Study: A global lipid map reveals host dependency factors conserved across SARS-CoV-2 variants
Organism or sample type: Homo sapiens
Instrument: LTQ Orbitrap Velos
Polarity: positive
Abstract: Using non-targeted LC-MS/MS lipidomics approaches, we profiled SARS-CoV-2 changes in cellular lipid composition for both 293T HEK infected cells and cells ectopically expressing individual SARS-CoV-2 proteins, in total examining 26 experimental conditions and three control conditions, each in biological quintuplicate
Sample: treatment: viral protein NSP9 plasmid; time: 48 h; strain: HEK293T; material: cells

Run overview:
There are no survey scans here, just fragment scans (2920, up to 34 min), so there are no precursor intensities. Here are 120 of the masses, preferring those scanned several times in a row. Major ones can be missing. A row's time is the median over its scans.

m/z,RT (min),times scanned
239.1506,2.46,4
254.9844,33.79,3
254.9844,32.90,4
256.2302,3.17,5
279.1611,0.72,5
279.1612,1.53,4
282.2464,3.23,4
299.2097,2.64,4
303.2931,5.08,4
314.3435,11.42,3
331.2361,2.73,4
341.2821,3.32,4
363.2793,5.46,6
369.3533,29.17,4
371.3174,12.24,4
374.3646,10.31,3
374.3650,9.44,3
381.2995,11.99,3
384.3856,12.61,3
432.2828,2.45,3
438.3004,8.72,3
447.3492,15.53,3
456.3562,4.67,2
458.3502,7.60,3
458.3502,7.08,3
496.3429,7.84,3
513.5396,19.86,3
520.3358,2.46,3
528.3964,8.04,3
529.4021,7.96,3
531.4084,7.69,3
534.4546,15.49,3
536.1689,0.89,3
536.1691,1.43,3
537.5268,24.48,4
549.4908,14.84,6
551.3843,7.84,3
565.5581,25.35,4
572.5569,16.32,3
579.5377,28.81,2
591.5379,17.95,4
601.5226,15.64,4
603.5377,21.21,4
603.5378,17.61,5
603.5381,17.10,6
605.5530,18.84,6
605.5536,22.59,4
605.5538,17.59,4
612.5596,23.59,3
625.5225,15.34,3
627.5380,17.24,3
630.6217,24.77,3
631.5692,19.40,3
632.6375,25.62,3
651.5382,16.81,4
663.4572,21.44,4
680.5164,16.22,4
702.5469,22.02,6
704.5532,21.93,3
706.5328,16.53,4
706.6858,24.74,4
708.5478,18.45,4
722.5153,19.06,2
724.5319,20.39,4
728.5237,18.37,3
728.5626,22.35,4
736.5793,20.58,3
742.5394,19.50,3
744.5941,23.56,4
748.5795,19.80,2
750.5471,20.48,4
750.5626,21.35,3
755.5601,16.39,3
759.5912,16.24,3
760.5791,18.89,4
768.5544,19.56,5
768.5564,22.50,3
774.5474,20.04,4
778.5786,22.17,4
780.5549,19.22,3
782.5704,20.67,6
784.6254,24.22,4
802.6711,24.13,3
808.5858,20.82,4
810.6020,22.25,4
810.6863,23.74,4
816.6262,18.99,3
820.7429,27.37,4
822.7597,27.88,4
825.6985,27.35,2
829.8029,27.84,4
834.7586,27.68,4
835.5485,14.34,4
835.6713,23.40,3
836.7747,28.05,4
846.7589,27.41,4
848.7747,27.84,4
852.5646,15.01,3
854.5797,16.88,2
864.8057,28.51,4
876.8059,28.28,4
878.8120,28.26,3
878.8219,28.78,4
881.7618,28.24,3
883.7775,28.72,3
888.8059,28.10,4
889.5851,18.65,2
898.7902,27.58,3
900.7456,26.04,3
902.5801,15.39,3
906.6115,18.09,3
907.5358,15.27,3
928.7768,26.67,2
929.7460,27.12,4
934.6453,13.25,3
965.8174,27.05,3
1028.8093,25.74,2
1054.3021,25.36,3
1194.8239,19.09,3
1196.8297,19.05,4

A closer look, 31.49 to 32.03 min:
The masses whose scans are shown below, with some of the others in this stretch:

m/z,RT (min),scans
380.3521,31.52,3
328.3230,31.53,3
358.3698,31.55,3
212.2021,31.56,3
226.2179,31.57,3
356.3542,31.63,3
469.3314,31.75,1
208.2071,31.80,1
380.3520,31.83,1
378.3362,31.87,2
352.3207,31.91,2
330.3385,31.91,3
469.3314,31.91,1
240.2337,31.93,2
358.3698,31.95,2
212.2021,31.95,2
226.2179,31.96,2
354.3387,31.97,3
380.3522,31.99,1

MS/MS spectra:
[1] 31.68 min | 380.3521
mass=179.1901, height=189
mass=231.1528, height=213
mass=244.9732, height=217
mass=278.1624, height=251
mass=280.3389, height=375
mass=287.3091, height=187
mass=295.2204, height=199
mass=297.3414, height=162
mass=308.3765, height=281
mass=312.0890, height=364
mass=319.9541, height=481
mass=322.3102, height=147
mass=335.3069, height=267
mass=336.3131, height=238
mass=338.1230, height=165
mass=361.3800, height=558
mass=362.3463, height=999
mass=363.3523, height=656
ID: The ion is C22H47NNaO2+. Another ion of the same compound would help confirm this.

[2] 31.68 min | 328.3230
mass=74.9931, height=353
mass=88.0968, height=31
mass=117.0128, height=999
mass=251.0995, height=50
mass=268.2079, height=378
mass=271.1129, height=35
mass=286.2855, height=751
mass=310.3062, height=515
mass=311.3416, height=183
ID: Tentative composition C20H42NO2+. Some main peaks are unassigned, so the spectrum may be mixed.

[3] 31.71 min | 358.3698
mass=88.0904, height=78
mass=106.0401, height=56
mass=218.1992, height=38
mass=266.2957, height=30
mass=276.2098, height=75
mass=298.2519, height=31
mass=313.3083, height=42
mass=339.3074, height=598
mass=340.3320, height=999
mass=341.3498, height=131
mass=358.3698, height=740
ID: Tentative composition C22H48NO2+. A better scan would help confirm this.

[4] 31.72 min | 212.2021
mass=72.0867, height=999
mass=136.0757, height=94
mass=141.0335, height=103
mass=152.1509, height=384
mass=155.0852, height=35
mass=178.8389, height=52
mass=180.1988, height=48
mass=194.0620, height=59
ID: Tentative composition C13H26NO+. A better scan would help confirm this. Some main peaks are unassigned, so the spectrum may be mixed.

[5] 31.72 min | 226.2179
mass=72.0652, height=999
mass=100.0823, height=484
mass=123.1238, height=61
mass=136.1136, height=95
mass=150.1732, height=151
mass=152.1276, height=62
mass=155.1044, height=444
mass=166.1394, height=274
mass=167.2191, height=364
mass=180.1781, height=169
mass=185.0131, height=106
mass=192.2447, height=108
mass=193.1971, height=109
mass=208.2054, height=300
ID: Tentative composition C14H28NO+. A better scan would help confirm this. Some main peaks are unassigned, so the spectrum may be mixed.

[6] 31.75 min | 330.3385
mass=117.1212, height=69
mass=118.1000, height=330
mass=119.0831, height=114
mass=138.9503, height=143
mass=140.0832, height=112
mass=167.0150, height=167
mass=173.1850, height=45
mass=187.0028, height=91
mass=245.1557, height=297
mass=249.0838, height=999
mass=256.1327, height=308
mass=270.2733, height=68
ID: Tentative composition C20H44NO2+. Some main peaks are unassigned, so the spectrum may be mixed.

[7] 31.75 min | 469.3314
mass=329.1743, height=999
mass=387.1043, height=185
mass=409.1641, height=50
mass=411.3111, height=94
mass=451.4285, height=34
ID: Tentative composition C28H46NaO4+. Likely class: Benzene and substituted derivatives.
Peak assignments:
329.1743 = C18H26NaO4+ (loss of C10H20)

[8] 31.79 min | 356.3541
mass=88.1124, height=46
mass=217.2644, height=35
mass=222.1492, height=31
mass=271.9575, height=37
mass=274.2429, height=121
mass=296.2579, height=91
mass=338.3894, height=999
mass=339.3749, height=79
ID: The ion is C22H46NO2+. A better scan would help confirm this. Some main peaks are unassigned, so the spectrum may be mixed.

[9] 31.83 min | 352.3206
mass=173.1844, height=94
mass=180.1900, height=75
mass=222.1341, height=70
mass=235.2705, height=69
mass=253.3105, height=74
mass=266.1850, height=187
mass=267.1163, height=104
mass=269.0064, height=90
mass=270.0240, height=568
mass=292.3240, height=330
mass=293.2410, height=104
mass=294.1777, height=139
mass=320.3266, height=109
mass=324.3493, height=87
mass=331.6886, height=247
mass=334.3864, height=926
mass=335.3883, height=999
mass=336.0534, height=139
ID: Tentative composition C20H43NNaO2+. Another ion of the same compound would help confirm this. Some main peaks are unassigned, so the spectrum may be mixed.

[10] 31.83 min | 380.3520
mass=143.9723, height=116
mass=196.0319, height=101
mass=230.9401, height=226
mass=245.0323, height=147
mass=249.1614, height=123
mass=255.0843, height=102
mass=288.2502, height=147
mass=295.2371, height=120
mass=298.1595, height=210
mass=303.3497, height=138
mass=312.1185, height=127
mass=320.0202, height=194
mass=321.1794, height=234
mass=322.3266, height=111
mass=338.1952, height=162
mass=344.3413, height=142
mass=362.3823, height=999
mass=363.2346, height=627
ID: The ion is C22H47NNaO2+. Another ion of the same compound would help confirm this.

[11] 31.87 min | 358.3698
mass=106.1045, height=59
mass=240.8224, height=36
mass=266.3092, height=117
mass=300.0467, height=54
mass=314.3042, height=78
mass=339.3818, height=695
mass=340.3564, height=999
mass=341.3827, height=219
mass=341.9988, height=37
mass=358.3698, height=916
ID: Tentative composition C22H48NO2+. A better scan would help confirm this.

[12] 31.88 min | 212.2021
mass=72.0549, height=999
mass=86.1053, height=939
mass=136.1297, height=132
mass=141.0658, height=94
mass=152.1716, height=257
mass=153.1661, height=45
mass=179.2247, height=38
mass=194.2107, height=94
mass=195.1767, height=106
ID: The ion is C13H26NO+. A better scan would help confirm this. Some main peaks are unassigned, so the spectrum may be mixed.

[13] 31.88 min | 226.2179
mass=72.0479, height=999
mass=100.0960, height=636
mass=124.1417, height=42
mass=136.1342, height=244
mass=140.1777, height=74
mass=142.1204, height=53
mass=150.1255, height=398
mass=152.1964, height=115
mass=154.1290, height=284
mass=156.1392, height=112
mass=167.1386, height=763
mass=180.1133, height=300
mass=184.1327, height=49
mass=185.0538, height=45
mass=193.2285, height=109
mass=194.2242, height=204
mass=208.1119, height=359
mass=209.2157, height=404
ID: The ion is C14H28NO+. A better scan would help confirm this. Some main peaks are unassigned, so the spectrum may be mixed.

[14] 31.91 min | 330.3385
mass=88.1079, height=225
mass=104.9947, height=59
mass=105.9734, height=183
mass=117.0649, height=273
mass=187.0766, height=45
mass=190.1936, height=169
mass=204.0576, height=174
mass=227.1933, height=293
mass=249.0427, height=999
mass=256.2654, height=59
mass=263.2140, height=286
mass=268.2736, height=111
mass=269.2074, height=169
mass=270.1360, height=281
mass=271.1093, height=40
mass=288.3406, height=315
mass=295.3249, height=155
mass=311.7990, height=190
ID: Tentative composition C20H44NO2+. Some main peaks are unassigned, so the spectrum may be mixed.

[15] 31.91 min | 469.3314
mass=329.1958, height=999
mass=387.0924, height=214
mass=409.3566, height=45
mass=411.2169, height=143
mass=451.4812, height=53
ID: Tentative composition C28H46NaO4+. A better scan would help confirm this. Some main peaks are unassigned, so the spectrum may be mixed.

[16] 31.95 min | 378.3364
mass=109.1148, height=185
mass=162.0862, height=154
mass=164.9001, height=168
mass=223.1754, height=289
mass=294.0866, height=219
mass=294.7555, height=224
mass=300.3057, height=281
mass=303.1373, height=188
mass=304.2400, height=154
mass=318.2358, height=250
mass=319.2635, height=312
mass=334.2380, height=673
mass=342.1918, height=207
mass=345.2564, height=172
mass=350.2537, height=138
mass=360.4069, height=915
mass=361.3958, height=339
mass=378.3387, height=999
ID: Tentative composition C22H45NNaO2+. Another ion of the same compound would help confirm this. Some main peaks are unassigned, so the spectrum may be mixed.

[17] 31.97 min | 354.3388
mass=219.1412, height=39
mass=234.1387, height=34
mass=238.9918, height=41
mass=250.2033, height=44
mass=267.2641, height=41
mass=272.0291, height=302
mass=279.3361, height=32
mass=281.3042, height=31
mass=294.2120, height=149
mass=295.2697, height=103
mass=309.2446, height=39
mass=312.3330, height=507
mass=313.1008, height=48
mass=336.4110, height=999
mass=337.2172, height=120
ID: The ion is C22H44NO2+. A better scan would help confirm this. Some main peaks are unassigned, so the spectrum may be mixed.

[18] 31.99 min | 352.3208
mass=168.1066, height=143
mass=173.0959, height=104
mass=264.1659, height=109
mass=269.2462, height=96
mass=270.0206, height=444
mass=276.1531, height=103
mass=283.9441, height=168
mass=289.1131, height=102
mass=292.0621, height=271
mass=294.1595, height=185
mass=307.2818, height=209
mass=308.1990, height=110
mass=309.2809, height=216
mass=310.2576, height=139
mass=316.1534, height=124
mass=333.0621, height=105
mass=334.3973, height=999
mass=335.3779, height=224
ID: Tentative composition C20H43NNaO2+. Another ion of the same compound would help confirm this. Some main peaks are unassigned, so the spectrum may be mixed.

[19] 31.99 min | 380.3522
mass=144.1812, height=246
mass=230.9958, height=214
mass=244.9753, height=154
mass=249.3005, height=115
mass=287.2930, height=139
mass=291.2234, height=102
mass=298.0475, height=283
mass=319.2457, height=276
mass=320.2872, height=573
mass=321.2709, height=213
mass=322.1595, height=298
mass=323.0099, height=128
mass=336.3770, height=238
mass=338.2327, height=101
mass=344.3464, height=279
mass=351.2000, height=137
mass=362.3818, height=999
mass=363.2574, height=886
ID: Tentative composition C22H47NNaO2+. Another ion of the same compound would help confirm this. Some main peaks are unassigned, so the spectrum may be mixed.

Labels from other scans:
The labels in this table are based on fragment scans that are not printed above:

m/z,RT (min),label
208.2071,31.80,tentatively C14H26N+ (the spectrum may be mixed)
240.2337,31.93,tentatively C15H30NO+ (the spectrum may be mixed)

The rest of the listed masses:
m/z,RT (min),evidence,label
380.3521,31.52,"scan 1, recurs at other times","probably C22H47NNaO2+ (perhaps background, or a peak's tail)"
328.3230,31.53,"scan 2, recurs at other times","tentatively C20H42NO2+ (the spectrum may be mixed) (perhaps background, or a peak's tail)"
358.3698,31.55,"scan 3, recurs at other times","tentatively C22H48NO2+ (perhaps background, or a peak's tail)"
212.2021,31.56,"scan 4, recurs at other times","tentatively C13H26NO+ (the spectrum may be mixed) (perhaps background, or a peak's tail)"
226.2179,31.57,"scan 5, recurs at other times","tentatively C14H28NO+ (the spectrum may be mixed) (perhaps background, or a peak's tail)"
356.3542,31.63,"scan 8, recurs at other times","probably C22H46NO2+ (the spectrum may be mixed) (perhaps background, or a peak's tail)"
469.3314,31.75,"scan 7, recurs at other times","tentatively C28H46NaO4+ (perhaps background, or a peak's tail)"
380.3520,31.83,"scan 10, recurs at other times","probably C22H47NNaO2+ (perhaps background, or a peak's tail)"
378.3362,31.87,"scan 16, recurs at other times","tentatively C22H45NNaO2+ (the spectrum may be mixed) (perhaps background, or a peak's tail)"
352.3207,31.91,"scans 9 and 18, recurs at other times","tentatively C20H43NNaO2+ (the spectrum may be mixed) (perhaps background, or a peak's tail)"
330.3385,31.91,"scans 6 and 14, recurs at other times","tentatively C20H44NO2+ (the spectrum may be mixed) (perhaps background, or a peak's tail)"
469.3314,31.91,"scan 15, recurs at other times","tentatively C28H46NaO4+ (the spectrum may be mixed) (perhaps background, or a peak's tail)"
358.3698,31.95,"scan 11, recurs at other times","tentatively C22H48NO2+ (perhaps background, or a peak's tail)"
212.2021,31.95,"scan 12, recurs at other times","probably C13H26NO+ (the spectrum may be mixed) (perhaps background, or a peak's tail)"
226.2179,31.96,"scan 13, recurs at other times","probably C14H28NO+ (the spectrum may be mixed) (perhaps background, or a peak's tail)"
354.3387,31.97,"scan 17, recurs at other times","probably C22H44NO2+ (the spectrum may be mixed) (perhaps background, or a peak's tail)"
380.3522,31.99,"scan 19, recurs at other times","tentatively C22H47NNaO2+ (the spectrum may be mixed) (perhaps background, or a peak's tail)"